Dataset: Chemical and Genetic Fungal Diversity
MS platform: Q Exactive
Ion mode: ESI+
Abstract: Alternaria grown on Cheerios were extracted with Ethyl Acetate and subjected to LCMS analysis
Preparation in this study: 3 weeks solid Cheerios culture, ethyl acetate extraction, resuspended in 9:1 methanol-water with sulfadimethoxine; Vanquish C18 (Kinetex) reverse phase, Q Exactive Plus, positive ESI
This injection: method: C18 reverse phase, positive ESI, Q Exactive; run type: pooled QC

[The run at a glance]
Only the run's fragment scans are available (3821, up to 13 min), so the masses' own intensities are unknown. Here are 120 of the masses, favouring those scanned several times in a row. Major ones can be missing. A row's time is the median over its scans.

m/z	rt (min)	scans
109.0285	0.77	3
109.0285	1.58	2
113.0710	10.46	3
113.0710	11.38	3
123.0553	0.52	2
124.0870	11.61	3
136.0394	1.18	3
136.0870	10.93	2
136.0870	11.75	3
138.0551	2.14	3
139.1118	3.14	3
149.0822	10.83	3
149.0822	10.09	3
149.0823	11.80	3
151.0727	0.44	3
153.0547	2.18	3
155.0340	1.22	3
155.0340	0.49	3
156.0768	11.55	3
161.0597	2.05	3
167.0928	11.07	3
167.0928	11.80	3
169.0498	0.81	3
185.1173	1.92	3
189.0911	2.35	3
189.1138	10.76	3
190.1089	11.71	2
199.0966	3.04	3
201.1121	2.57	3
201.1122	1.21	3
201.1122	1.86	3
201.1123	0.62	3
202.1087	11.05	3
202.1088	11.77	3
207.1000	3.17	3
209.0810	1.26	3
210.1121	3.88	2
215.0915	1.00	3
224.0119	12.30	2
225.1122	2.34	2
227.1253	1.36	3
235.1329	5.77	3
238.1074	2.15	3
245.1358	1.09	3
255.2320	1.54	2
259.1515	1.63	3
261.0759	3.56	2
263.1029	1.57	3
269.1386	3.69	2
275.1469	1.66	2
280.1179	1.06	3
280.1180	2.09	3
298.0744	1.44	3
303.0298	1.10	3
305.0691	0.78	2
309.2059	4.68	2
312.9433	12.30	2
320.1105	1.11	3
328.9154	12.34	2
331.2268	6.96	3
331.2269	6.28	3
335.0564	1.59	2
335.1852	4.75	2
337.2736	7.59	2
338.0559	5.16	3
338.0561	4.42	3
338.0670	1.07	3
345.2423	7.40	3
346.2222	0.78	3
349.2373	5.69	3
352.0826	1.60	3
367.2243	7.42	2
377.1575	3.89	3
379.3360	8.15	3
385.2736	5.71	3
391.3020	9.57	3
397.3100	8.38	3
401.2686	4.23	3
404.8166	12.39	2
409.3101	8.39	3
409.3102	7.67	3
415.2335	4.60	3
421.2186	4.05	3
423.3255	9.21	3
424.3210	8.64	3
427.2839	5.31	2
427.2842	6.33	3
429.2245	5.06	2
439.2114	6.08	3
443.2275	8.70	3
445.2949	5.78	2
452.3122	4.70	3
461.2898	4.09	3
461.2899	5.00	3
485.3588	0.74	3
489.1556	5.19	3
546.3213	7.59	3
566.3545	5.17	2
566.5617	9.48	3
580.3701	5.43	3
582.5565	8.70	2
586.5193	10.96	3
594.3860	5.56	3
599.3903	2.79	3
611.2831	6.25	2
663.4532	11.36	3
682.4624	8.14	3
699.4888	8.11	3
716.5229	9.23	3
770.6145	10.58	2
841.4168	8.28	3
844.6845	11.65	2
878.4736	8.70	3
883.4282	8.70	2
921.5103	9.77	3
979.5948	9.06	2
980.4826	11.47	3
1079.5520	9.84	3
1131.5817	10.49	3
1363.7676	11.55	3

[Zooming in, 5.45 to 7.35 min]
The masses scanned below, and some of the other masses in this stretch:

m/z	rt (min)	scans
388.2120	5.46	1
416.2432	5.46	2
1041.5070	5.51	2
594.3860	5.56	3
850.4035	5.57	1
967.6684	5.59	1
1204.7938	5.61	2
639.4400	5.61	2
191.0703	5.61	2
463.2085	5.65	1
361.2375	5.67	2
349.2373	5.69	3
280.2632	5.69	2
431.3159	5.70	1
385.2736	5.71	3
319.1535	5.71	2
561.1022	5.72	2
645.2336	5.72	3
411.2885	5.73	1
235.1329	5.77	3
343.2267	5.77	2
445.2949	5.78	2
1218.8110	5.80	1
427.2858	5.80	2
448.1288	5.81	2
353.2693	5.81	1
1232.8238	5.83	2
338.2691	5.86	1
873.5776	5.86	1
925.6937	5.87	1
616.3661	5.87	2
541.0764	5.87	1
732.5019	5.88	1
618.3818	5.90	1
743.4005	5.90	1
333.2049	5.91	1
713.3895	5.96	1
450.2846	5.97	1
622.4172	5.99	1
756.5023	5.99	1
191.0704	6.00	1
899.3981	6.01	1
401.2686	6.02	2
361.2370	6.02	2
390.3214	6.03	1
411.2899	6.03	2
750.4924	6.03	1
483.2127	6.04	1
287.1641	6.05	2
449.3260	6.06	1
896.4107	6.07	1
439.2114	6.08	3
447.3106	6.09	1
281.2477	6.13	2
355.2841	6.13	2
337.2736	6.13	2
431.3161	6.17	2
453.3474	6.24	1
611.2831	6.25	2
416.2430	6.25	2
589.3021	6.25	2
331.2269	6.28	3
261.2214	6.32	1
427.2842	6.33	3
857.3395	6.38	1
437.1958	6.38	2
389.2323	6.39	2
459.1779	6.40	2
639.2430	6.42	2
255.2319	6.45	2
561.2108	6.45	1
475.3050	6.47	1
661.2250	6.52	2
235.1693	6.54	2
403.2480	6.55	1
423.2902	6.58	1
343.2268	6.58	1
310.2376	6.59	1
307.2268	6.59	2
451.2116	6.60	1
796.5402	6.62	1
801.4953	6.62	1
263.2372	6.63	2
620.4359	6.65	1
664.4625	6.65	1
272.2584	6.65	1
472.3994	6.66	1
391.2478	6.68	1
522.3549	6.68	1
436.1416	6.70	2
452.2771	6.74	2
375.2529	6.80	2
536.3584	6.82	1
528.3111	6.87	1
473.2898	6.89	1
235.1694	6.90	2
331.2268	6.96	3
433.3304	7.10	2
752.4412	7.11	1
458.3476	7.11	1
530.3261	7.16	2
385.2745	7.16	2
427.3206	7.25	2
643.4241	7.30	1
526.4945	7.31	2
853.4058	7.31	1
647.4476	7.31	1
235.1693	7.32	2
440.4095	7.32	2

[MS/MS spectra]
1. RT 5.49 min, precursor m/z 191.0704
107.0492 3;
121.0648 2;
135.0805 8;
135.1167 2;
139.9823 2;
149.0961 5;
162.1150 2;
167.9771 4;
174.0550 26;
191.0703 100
Reads as calcium adduct ion (CaC5H15N2O3+).

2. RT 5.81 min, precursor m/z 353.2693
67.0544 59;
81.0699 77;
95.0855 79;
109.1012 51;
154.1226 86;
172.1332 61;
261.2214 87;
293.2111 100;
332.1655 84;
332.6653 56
Best ion formula, uncertain: C21H37O4+.

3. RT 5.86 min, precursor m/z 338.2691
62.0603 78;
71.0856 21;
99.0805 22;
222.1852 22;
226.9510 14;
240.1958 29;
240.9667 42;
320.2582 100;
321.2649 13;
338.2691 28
Neutral losses: H2O to 320.2582. Likely the lipid NAE 18:3;O (C20H35NO3, [M+H]+).

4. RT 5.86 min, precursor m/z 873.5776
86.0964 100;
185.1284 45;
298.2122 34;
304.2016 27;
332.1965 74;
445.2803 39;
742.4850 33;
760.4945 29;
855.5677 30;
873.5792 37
Neutral losses: H2O to 855.5677. Low-mass fragments fit 86.0964 C5H12N+.

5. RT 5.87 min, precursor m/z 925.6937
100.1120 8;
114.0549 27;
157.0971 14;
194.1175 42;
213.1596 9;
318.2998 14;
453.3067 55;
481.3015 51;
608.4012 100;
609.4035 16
Low-mass fragments fit 157.0971 C7H13N2O2+, 114.0549 C5H8NO2+, 100.1120 C6H14N+.

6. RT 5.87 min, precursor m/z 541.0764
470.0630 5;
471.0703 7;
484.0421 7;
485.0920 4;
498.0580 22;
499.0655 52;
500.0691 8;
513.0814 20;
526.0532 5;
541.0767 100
Neutral losses: CO to 513.0814, C2H2O to 499.0655. C29H17O11+; most likely C29H16O11 as [M+H]+. No structure assigned.

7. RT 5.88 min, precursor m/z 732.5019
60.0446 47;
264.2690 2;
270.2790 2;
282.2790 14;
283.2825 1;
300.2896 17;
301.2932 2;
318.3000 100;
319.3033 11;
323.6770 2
Low-mass fragments fit 60.0446 C2H6NO+. Ranked ion formulas (unconfirmed): C40H71NNaO9+, score 0.32; C42H70NO9+, score 0.11.

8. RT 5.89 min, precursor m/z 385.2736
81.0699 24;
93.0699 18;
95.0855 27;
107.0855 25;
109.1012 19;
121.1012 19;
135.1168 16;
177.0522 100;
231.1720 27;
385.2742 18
The ion is C25H37O3+.

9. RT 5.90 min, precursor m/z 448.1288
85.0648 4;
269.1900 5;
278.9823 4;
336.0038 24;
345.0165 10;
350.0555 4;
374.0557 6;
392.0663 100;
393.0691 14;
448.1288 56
Reads as metal adduct ion.

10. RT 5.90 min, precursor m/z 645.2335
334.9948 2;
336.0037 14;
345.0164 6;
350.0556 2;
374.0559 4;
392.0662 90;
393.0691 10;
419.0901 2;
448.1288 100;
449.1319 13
Best ion formula, uncertain: C33H39O13+. The selected precursor is its M+2 isotope peak.

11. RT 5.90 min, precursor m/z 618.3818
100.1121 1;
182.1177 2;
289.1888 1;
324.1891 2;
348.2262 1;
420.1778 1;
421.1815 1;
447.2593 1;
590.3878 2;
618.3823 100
Neutral losses: CO to 590.3878. Best ion formula, uncertain: C30H53N5NaO7+. This scan alone may not settle the call.
Possible structures for C30H53N5O7 [M+Na]+ (probability):
Isariin B, CCCCCCC1CC(=O)NCC(=O)NC(C(C)C)C(=O)NC(CC(C)C)C(=O)NC(C)C(=O)NC(C(C)C)C(=O)O1 (8%)
CCCCC(C)C1CC(=O)NCC(=O)NC(C(C)C)C(=O)NC(CC(C)C)C(=O)NC(C)C(=O)NC(C(C)C)C(=O)O1 (4%)
something else (88%)

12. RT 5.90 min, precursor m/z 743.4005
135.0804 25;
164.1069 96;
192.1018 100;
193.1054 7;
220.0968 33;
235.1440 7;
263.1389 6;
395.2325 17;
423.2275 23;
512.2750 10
Best ion formula, uncertain: C42H55N4O8+.

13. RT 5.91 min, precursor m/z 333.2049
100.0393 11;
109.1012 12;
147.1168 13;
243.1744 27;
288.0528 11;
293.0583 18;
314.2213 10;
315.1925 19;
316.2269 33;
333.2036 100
C18H30NaO4+; most likely C18H30O4 as [M+Na]+. No structure assigned.

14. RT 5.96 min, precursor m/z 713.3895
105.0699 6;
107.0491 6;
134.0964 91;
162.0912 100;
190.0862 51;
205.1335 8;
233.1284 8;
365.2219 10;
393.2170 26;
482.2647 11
Best ion formula, uncertain: C41H53N4O7+.

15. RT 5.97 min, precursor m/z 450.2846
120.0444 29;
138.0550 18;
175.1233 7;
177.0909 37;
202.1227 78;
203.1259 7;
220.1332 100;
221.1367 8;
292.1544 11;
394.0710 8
Best ion formula, uncertain: C25H40NO6+.

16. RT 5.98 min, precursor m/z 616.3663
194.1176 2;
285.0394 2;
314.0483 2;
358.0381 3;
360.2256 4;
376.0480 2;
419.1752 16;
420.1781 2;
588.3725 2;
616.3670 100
Neutral losses: CO to 588.3725. C30H51N5NaO7+; most likely C30H51N5O7 as [M+Na]+. No structure assigned.

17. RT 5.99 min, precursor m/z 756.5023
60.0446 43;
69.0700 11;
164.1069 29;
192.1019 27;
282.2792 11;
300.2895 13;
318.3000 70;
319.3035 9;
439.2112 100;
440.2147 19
Low-mass fragments fit 164.1069 C10H14NO+, 69.0700 C5H9+, 60.0446 C2H6NO+.

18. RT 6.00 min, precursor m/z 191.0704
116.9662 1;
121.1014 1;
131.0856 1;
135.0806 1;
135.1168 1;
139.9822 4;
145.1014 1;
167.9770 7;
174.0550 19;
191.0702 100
The ion is C11H11O3+. Possibly formed in the source.

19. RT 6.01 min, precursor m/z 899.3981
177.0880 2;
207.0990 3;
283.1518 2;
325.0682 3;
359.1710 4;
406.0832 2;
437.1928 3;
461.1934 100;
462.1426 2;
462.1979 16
Best ion formula, uncertain: C52H60NaO12+.

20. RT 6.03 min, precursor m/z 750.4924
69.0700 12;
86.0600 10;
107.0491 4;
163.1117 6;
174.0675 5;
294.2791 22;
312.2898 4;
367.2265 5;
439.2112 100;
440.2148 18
Low-mass fragments fit 163.1117 C11H15O+, 86.0600 C4H8NO+, 69.0700 C5H9+.

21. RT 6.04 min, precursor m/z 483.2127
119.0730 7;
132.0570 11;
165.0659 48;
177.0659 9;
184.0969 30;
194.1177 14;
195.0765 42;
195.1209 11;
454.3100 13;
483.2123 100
Ranked ion formulas (unconfirmed): C26H31N2O7+, score 0.69.

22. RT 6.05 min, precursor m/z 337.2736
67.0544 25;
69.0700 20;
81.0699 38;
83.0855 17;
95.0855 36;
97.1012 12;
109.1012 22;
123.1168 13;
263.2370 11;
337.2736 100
A weak lead: MG 18:2, C21H38O4, [M+H-H2O]+.

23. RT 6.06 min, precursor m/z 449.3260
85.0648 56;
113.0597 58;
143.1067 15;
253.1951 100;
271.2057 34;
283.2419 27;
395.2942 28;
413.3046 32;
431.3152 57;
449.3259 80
Neutral losses: H2O to 431.3152, 2 H2O to 413.3046, 3 H2O to 395.2942. Best ion formula, uncertain: C27H45O5+.

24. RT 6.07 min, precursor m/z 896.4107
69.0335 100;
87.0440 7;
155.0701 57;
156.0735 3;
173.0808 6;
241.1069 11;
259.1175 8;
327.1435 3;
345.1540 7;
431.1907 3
Likely CC(O)CC(=O)OC(C)CC(=O)OC(C)CC(=O)OC(C)CC(=O)OC(C)CC(=O)OC(C)CC(=O)OC(C)CC(=O)OC(C)CC(=O)OC(C)CC(=O)OC(C)CC(=O)O (C40H62O21, [M+NH4]+).
Possible structures for C40H62O21 [M+NH4]+ (probability):
CC(O)CC(=O)OC(C)CC(=O)OC(C)CC(=O)OC(C)CC(=O)OC(C)CC(=O)OC(C)CC(=O)OC(C)CC(=O)OC(C)CC(=O)OC(C)CC(=O)OC(C)CC(=O)O (74%)
something else (26%)

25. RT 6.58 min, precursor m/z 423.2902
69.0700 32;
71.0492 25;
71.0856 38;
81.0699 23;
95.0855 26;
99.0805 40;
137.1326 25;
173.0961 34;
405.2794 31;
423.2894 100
The ion is C28H39O3+.

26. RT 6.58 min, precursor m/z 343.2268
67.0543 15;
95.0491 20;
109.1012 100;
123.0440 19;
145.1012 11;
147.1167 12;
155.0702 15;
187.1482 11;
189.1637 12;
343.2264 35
The ion is C22H31O3+. Likely class: Prenol lipids.

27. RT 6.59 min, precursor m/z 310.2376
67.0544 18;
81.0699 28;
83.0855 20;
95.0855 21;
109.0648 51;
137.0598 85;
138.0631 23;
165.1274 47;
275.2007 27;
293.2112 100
The ion is C18H32NO3+.

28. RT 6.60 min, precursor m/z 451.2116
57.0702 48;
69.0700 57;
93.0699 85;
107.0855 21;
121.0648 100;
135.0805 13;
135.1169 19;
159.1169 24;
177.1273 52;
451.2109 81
The ion is C27H31O6+.

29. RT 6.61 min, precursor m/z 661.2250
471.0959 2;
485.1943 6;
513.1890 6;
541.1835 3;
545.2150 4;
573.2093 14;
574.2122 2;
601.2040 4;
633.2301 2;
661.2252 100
[M+Na]+ of C34H38O12; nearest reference CC(=O)OC1(C)C(=O)C2=COC3(C=C2C(=C2C(=O)C(C)(OC(C)=O)C(=O)C4=COC5(CCCC(C)O5)CC42)C1=O)CCCC(C)O3, or a close isomer.

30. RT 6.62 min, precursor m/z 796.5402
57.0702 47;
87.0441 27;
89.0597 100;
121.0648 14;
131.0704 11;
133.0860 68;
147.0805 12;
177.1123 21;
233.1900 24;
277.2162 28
C40H78NO14+; most likely C40H74O14 as [M+NH4]+. No structure assigned. Likely class: Benzene and substituted derivatives.
Possible structures for C40H74O14 [M+NH4]+ (probability):
Triton X-100.13, CC(C)(C)CC(C)(C)c1ccc(OCCOCCOCCOCCOCCOCCOCCOCCOCCOCCOCCOCCOCCO)cc1 (48%)
CCCCCCCCc1ccc(OCCOCCOCCOCCOCCOCCOCCOCCOCCOCCOCCOCCOCCO)cc1 (15%)
something else (37%)

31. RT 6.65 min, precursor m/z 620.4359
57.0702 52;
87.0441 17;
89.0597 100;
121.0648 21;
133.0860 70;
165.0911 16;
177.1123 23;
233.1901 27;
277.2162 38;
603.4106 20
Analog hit: Nonoxynol-9 | CCCCCCCCCc1ccc(OCCOCCOCCOCCOCCOCCOCCOCCOCCO)cc1 | [M+NH4]+ | delta -14.0157 | -CH2. Likely C32H58O10, observed as [M+NH4]+. Probably one CH2 fewer (demethylated form or lower homolog); the site is not known. The scaffold is a hypothesis.

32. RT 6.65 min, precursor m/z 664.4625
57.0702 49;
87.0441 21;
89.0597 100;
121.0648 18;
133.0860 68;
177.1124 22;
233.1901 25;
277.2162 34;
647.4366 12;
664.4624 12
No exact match. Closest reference: Nonoxynol-9, CCCCCCCCCc1ccc(OCCOCCOCCOCCOCCOCCOCCOCCOCCO)cc1 ([M+NH4]+ 634.4525), shifted by +30.0106 (+CH2O). Formula C34H62O11, [M+NH4]+. The formula is firmer than the structure.

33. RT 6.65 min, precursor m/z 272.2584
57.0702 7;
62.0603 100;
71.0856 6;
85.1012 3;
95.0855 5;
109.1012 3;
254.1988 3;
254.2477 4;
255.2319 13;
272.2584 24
Level 3: NAE 14:0 | C16H33NO2 | [M+H]+. Branching and the place of the chain on the backbone are not determined.

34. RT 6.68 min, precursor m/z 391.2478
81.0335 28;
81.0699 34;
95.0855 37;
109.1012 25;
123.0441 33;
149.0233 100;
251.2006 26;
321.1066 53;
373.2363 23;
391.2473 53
The ion is C23H35O5+.

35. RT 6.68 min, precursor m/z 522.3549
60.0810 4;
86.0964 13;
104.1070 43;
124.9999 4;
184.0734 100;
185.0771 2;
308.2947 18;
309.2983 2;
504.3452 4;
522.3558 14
Lipid: LPC 18:1 (C26H52NO7P, [M+H]+). The chain is known only by its carbons and double bonds.

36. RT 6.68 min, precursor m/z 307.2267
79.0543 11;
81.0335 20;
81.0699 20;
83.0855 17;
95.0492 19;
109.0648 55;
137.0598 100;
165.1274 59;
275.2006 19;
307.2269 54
The ion is C19H31O3+.

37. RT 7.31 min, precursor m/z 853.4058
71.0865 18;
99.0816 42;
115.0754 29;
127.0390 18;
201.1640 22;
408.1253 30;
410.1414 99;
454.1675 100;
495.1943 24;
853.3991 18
Low-mass fragments fit 127.0390 C6H7O3+, 115.0754 C6H11O2+.

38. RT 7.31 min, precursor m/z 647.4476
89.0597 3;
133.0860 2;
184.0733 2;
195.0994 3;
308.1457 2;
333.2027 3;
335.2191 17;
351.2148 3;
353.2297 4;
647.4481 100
The ion is C36H64NaO8+.

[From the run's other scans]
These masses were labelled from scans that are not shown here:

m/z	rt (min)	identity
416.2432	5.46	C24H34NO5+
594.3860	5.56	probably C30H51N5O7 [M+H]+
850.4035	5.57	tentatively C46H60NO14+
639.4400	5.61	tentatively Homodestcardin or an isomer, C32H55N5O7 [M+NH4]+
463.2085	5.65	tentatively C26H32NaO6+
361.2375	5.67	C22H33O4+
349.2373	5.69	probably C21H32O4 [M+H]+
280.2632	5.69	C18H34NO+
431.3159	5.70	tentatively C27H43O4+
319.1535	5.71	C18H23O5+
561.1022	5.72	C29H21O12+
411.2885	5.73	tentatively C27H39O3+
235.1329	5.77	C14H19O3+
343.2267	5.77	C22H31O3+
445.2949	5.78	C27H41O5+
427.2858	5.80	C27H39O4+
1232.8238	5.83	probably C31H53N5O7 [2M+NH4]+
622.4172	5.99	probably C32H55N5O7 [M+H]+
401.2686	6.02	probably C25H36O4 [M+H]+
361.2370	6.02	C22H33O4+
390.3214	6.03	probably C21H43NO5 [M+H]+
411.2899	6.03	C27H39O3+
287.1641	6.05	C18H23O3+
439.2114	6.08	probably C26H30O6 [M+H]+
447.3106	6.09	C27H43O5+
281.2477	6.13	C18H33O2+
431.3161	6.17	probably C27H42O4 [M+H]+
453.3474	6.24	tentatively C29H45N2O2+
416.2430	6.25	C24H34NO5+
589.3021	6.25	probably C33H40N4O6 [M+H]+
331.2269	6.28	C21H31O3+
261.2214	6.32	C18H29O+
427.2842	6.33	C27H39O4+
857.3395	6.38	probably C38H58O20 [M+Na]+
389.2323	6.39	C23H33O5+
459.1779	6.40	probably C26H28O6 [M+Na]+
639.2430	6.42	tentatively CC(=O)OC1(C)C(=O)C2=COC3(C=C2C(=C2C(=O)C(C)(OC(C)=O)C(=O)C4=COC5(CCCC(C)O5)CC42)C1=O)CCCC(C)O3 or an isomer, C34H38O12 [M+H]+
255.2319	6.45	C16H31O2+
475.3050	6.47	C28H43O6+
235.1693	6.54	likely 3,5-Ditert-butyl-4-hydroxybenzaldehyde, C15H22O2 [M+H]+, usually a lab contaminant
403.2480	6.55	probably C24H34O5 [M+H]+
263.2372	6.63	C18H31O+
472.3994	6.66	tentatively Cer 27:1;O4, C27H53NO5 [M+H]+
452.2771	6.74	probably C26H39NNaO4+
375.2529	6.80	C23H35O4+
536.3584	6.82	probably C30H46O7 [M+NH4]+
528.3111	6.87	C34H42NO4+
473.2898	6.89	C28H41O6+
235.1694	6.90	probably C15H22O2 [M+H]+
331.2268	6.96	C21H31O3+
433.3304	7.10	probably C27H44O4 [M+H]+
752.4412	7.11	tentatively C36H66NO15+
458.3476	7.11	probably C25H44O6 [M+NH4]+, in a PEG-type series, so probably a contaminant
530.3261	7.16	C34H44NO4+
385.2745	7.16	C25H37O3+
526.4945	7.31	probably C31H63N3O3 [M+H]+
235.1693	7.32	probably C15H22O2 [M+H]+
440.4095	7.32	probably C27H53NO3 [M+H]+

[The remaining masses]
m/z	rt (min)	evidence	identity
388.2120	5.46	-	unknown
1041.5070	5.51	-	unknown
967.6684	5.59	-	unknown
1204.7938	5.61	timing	probably [2M+NH4]+ of the molecule that gives 594.3860 (C30H51N5O7)
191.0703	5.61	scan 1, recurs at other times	probably a calcium adduct ion (perhaps background, or a peak's tail)
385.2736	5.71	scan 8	C25H37O3+
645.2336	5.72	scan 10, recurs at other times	perhaps an isotope peak of C33H39O13+ (perhaps background, or a peak's tail)
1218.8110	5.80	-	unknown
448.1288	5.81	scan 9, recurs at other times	probably a metal adduct ion (perhaps background, or a peak's tail)
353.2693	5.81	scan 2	tentatively C21H37O4+
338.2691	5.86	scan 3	likely NAE 18:3;O, C20H35NO3 [M+H]+
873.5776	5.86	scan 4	unknown
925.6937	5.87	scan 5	unknown
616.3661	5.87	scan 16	probably C30H51N5O7 [M+Na]+
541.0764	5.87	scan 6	probably C29H16O11 [M+H]+
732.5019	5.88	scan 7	unknown
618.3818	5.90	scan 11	tentatively C30H53N5NaO7+
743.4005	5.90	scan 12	tentatively C42H55N4O8+
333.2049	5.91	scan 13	probably C18H30O4 [M+Na]+
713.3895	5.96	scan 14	tentatively C41H53N4O7+
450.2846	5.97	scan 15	tentatively C25H40NO6+
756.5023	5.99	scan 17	unknown
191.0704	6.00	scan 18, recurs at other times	probably C11H11O3+ (perhaps background, or a peak's tail)
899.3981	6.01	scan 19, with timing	probably [2M+Na]+ of the molecule that gives 439.2114 (C26H30O6)
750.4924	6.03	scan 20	unknown
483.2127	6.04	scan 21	unknown
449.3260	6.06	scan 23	tentatively C27H45O5+
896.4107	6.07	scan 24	likely CC(O)CC(=O)OC(C)CC(=O)OC(C)CC(=O)OC(C)CC(=O)OC(C)CC(=O)OC(C)CC(=O)OC(C)CC(=O)OC(C)CC(=O)OC(C)CC(=O)OC(C)CC(=O)O, C40H62O21 [M+NH4]+
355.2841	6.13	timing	probably [M+H]+ of the molecule that gives 337.2736 (tentatively MG 18:2)
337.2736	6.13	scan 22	tentatively MG 18:2, C21H38O4 [M+H-H2O]+
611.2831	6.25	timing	probably [M+Na]+ of the molecule that gives 589.3021 (C33H40N4O6)
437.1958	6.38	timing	probably [M+H]+ of the molecule that gives 459.1779 (C26H28O6)
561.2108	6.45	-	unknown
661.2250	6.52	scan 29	tentatively CC(=O)OC1(C)C(=O)C2=COC3(C=C2C(=C2C(=O)C(C)(OC(C)=O)C(=O)C4=COC5(CCCC(C)O5)CC42)C1=O)CCCC(C)O3 or an isomer, C34H38O12 [M+Na]+
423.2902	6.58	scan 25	C28H39O3+
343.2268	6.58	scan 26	C22H31O3+
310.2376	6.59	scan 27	C18H32NO3+
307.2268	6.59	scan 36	C19H31O3+
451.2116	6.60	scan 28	C27H31O6+
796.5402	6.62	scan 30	probably C40H74O14 [M+NH4]+
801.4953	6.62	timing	probably [M+Na]+ of the molecule that gives 796.5402 (C40H74O14)
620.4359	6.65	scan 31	probably C32H58O10 [M+NH4]+
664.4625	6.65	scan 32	probably C34H62O11 [M+NH4]+
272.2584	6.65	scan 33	NAE 14:0, C16H33NO2 [M+H]+
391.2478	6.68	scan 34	C23H35O5+
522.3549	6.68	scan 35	LPC 18:1, C26H52NO7P [M+H]+
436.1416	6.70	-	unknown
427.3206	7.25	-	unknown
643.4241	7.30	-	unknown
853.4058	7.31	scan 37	unknown
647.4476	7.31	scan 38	C36H64NaO8+

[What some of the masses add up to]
- At 5.56 min, 2 masses probably come from one molecule, C30H51N5O7: 594.3860 [M+H]+ and 1204.7938 [2M+NH4]+.
- At 6.08 min, 2 masses probably come from one molecule, C26H30O6: 439.2114 [M+H]+ and 899.3981 [2M+Na]+.
- At 6.13 min, 2 masses probably come from one molecule, tentatively MG 18:2 (C21H38O4): 337.2736 [M+H-H2O]+ and 355.2841 [M+H]+.
- At 6.25 min, 2 masses probably come from one molecule, C33H40N4O6: 589.3021 [M+H]+ and 611.2831 [M+Na]+.
- At 6.40 min, 2 masses probably come from one molecule, C26H28O6: 459.1779 [M+Na]+ and 437.1958 [M+H]+.
- At 6.62 min, 2 masses probably come from one molecule, C40H74O14: 796.5402 [M+NH4]+ and 801.4953 [M+Na]+.